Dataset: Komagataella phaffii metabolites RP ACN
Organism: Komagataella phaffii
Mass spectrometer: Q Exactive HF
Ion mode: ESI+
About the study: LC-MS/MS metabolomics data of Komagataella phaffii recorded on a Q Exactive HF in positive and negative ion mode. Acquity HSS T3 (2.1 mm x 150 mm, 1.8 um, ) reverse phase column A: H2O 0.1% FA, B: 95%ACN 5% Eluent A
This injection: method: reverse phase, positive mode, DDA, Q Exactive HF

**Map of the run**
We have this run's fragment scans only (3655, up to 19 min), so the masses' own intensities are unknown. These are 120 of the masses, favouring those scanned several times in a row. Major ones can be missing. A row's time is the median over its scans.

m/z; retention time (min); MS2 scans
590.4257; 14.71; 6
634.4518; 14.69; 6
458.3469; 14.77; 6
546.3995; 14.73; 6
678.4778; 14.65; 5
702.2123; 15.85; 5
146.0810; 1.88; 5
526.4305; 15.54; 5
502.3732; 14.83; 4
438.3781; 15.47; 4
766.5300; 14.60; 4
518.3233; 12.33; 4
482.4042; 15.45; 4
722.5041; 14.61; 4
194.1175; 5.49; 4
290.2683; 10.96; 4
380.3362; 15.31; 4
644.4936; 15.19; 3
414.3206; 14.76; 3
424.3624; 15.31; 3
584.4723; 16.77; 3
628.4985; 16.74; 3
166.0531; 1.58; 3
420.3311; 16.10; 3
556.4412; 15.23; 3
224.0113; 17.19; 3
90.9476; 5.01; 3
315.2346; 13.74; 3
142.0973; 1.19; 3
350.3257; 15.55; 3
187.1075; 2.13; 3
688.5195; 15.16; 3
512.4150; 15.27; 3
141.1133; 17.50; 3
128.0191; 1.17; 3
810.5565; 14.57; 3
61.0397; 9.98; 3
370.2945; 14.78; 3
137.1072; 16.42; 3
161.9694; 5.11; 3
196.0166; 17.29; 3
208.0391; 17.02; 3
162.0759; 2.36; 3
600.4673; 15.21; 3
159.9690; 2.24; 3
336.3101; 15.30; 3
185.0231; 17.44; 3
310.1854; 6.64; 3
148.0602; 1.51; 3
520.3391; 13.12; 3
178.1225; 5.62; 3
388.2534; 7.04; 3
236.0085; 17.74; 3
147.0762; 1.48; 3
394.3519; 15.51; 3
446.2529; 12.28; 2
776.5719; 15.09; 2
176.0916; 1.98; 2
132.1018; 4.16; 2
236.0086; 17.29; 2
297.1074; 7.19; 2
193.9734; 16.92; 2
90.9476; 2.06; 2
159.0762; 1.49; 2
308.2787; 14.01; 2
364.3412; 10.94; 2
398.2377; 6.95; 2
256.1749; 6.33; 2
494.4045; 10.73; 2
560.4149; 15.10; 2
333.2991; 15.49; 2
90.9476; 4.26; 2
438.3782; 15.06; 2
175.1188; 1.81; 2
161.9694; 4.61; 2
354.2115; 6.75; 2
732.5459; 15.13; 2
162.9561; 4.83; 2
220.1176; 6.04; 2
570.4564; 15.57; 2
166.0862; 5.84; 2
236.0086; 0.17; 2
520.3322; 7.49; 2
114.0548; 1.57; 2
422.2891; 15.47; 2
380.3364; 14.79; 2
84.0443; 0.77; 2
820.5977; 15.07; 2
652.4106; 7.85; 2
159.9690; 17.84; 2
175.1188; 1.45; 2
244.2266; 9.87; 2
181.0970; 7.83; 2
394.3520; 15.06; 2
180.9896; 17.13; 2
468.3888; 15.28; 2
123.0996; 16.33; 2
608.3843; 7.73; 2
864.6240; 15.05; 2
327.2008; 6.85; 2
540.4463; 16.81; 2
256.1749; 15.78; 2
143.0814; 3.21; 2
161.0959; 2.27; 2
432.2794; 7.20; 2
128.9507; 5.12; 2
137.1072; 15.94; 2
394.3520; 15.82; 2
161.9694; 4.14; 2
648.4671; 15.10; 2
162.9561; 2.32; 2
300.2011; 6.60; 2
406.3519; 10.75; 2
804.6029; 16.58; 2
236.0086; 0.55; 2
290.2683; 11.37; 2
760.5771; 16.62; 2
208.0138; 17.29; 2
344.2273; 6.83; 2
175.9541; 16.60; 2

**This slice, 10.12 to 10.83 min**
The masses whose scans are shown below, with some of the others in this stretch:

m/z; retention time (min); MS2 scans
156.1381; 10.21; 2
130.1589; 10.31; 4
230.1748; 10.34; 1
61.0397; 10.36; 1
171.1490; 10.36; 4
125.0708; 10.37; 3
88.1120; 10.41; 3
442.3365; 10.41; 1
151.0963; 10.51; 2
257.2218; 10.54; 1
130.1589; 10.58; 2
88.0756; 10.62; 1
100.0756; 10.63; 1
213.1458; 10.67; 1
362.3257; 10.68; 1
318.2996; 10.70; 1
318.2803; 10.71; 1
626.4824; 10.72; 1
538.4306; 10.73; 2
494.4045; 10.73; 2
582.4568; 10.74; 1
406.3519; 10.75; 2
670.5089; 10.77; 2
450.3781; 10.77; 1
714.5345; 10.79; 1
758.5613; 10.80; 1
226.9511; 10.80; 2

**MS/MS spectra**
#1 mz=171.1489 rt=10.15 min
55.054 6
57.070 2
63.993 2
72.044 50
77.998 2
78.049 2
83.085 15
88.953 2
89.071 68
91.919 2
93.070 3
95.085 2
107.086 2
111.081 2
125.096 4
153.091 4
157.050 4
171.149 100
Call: Likely formula C9H18N2O ([M+H]+, ion C9H19N2O+). Estimated probability 0.91.
Candidates for C9H18N2O [M+H]+, with the chance of each: 0.24 3-Cyclohexyl-1,1-dimethylurea, CN(C)C(=O)NC1CCCCC1; 0.76 other
Fragment ions: 55.054 = C4H7+; 72.044 = C3H6NO+; 83.085 = C6H11+; 89.071 = C3H9N2O+; 125.096 = C8H13O+; 171.149 = C9H19N2O+ precursor

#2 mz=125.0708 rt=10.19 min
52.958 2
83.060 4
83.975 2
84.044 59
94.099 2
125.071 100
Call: Composition C6H9N2O+; not identified further. Estimated probability 0.99.
Fragment ions: 83.060 = C4H7N2+; 84.044 = C4H6NO+; 125.071 = C6H9N2O+ precursor

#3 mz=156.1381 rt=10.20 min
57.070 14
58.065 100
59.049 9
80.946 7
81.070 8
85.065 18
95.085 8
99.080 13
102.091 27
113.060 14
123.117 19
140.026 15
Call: Tentatively Triacetonamine, CC1(C)CC(=O)CC(C)(C)N1 (C9H17NO, [M+H]+). Estimated probability 0.64.
Candidates for C9H17NO [M+H]+, with the chance of each: 0.64 Triacetonamine, CC1(C)CC(=O)CC(C)(C)N1; 0.36 other
Fragment ions: 57.070 = C4H9+; 58.065 = C3H8N+; 59.049 = C3H7O+; 81.070 = C6H9+; 85.065 = C5H9O+; 95.085 = C7H11+; 99.080 = C6H11O+; 102.091 = C5H12NO+

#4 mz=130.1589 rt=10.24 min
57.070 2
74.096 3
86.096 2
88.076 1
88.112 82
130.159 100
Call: Composition C8H20N+; not identified further. Estimated probability 1.00. Likely class: Organonitrogen compounds.
Fragment ions: 88.112 = C5H14N+; 130.159 = C8H20N+ precursor

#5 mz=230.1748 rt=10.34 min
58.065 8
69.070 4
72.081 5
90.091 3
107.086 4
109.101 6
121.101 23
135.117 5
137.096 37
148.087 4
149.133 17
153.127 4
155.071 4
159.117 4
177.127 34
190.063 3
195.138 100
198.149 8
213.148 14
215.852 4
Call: Likely formula C12H20O3 ([M+NH4]+, ion C12H24NO3+). Estimated probability 0.95. Likely class: Lactones.
Fragment ions: 107.086 = C8H11+; 109.101 = C8H13+; 121.101 = C9H13+; 135.117 = C10H15+; 137.096 = C9H13O+; 149.133 = C11H17+; 177.127 = C12H17O+; 195.138 = C12H19O2+; 198.149 = C11H20NO2+; 213.148 = C12H21O3+

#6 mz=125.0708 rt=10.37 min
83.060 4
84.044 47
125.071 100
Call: Composition C6H9N2O+; not identified further. Estimated probability 1.00.
Fragment ions: 83.060 = C4H7N2+; 84.044 = C4H6NO+; 125.071 = C6H9N2O+ precursor

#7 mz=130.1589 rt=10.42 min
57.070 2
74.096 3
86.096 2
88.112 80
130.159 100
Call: Composition C8H20N+; not identified further. Estimated probability 1.00. Likely class: Organonitrogen compounds.
Fragment ions: 88.112 = C5H14N+; 130.159 = C8H20N+ precursor

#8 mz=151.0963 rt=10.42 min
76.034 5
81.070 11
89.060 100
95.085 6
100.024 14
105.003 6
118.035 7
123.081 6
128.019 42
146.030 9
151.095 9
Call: Likely formula C6H14O4 ([M+H]+, ion C6H15O4+). Estimated probability 0.97. Likely class: Organooxygen compounds.
Candidates for C6H14O4 [M+H]+, with the chance of each: 0.58 Triethylene glycol, OCCOCCOCCO; 0.42 other
Fragment ions: 89.060 = C4H9O2+; 151.095 = C6H15O4+ precursor

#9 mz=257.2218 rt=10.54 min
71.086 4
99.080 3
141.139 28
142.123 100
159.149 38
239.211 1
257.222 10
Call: Composition C14H29N2O2+; not identified further. Estimated probability 0.98. Likely class: Fatty Acyls.
Fragment ions: 71.086 = C5H11+; 141.139 = C8H17N2+; 142.123 = C8H16NO+; 159.149 = C8H19N2O+; 257.222 = C14H29N2O2+ precursor

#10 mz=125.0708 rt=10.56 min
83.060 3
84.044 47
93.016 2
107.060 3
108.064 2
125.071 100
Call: Composition C6H9N2O+; not identified further. Estimated probability 1.00.
Fragment ions: 83.060 = C4H7N2+; 84.044 = C4H6NO+; 107.060 = C6H7N2+; 125.071 = C6H9N2O+ precursor

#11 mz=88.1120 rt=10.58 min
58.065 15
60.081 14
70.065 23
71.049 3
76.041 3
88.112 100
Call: Likely formula C5H13N ([M+H]+, ion C5H14N+). Estimated probability 0.87. Likely class: Organonitrogen compounds.
Candidates for C5H13N [M+H]+, with the chance of each: 0.06 N-ethylpropan-1-amine, CCCNCC; 0.06 N-ethylpropan-2-amine, CCNC(C)C; 0.06 Isoamylamine, CC(C)CCN; 0.05 Pentylamine, CCCCCN; 0.04 N,N-dimethylpropan-1-amine, CCCN(C)C; 0.73 other
Fragment ions: 58.065 = C3H8N+; 60.081 = C3H10N+; 88.112 = C5H14N+ precursor

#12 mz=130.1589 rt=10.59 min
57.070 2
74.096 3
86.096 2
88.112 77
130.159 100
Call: Composition C8H20N+; not identified further. Estimated probability 1.00. Likely class: Organonitrogen compounds.
Fragment ions: 74.096 = C4H12N+; 88.112 = C5H14N+; 130.159 = C8H20N+ precursor

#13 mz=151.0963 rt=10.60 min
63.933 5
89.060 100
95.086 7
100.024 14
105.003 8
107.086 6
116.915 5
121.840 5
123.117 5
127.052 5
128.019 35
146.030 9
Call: Likely formula C6H14O4 ([M+H]+, ion C6H15O4+). Estimated probability 0.96. Likely class: Organooxygen compounds.
Candidates for C6H14O4 [M+H]+, with the chance of each: 0.57 Triethylene glycol, OCCOCCOCCO; 0.43 other
Fragment ions: 89.060 = C4H9O2+

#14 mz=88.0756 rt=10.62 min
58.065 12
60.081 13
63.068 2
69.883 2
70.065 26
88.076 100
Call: Composition C4H10NO+; not identified further. Estimated probability 1.00.
Fragment ions: 58.065 = C3H8N+; 60.081 = C3H10N+; 70.065 = C4H8N+; 88.076 = C4H10NO+ precursor

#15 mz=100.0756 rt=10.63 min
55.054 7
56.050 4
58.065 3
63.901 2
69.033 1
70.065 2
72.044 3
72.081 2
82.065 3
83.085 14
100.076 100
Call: Composition C5H10NO+; not identified further. Estimated probability 1.00.
Fragment ions: 55.054 = C4H7+; 56.050 = C3H6N+; 58.065 = C3H8N+; 69.033 = C4H5O+; 70.065 = C4H8N+; 72.044 = C3H6NO+; 72.081 = C4H10N+; 82.065 = C5H8N+; 100.076 = C5H10NO+ precursor

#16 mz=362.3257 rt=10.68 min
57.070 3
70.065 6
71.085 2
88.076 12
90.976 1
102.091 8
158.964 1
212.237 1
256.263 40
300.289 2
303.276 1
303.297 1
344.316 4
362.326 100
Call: Likely formula C20H43NO4 ([M+H]+, ion C20H44NO4+). Estimated probability 0.97.
Candidates for C20H43NO4 [M+H]+, with the chance of each: 0.15 CCCCCCCCCCCCN(CCO)CCOCCOCCO (in silico); 0.06 CCCCCCCCCCCCN(CCOCCO)CCOCCO; 0.79 other
Fragment ions: 57.070 = C4H9+; 70.065 = C4H8N+; 71.085 = C5H11+; 88.076 = C4H10NO+; 102.091 = C5H12NO+; 256.263 = C16H34NO+; 344.316 = C20H42NO3+; 362.326 = C20H44NO4+ precursor

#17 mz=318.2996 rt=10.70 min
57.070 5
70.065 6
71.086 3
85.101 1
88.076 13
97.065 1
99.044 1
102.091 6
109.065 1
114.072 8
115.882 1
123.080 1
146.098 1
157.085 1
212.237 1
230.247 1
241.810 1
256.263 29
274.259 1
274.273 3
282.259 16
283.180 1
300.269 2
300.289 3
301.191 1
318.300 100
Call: Composition C18H40NO3+; not identified further. Estimated probability 0.99.
Fragment ions: 57.070 = C4H9+; 70.065 = C4H8N+; 71.086 = C5H11+; 85.101 = C6H13+; 88.076 = C4H10NO+; 102.091 = C5H12NO+; 256.263 = C16H34NO+; 274.273 = C16H36NO2+; 300.289 = C18H38NO2+; 318.300 = C18H40NO3+ precursor

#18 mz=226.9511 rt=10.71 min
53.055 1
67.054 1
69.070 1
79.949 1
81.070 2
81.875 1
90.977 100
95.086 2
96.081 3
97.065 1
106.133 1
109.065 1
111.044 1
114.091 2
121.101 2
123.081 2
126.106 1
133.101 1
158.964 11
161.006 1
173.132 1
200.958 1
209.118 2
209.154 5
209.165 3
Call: Likely salt cluster ion. Estimated probability 0.97.

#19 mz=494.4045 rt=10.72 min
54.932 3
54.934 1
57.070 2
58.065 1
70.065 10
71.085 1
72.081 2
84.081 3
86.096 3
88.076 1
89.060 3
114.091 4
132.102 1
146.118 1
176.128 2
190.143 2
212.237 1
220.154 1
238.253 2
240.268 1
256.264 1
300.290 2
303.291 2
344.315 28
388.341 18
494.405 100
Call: Likely formula C26H55NO7 ([M+H]+, ion C26H56NO7+). Estimated probability 0.94.
Candidates for C26H55NO7 [M+H]+, with the chance of each: 0.22 CCCCCCCCCCCCN(CCOCCOCCO)CCOCCOCCOCCO (in silico); 0.78 other
Fragment ions: 57.070 = C4H9+; 70.065 = C4H8N+; 72.081 = C4H10N+; 84.081 = C5H10N+; 86.096 = C5H12N+; 114.091 = C6H12NO+; 176.128 = C8H18NO3+; 190.143 = C9H20NO3+; 212.237 = C14H30N+; 238.253 = C16H32N+; 300.290 = C18H38NO2+; 344.315 = C20H42NO3+; 388.341 = C22H46NO4+; 494.405 = C26H56NO7+ precursor

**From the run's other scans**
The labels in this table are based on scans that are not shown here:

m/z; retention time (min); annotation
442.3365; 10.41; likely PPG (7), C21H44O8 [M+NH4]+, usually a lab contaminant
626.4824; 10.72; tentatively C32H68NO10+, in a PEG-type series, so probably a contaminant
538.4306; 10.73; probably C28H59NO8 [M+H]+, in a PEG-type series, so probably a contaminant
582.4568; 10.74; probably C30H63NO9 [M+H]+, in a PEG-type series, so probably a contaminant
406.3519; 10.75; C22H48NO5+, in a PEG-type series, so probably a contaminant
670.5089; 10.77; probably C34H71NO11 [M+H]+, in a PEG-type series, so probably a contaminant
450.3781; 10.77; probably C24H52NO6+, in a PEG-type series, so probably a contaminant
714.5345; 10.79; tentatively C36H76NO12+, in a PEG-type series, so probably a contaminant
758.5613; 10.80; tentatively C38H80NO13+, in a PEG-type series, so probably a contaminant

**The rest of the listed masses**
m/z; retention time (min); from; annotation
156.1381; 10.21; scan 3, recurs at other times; tentatively Triacetonamine, C9H17NO [M+H]+, usually a lab contaminant (perhaps background, or a peak's tail)
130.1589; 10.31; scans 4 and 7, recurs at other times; C8H20N+ (perhaps background, or a peak's tail)
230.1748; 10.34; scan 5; probably C12H20O3 [M+NH4]+
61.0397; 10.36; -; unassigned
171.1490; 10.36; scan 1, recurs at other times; probably C9H18N2O [M+H]+ (perhaps background, or a peak's tail)
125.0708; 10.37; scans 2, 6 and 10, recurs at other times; C6H9N2O+ (perhaps background, or a peak's tail)
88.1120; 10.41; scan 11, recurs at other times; probably C5H13N [M+H]+ (perhaps background, or a peak's tail)
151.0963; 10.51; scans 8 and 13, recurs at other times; probably C6H14O4 [M+H]+ (perhaps background, or a peak's tail)
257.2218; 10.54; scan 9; C14H29N2O2+
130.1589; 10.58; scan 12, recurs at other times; C8H20N+ (perhaps background, or a peak's tail)
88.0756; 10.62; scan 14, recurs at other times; C4H10NO+ (perhaps background, or a peak's tail)
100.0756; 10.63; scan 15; C5H10NO+
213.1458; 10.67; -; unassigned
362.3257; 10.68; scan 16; probably C20H43NO4 [M+H]+, in a PEG-type series, so probably a contaminant
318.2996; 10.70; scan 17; C18H40NO3+, in a PEG-type series, so probably a contaminant
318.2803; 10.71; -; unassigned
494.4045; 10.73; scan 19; probably C26H55NO7 [M+H]+, in a PEG-type series, so probably a contaminant
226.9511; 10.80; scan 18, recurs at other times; probably a salt cluster ion (perhaps background, or a peak's tail)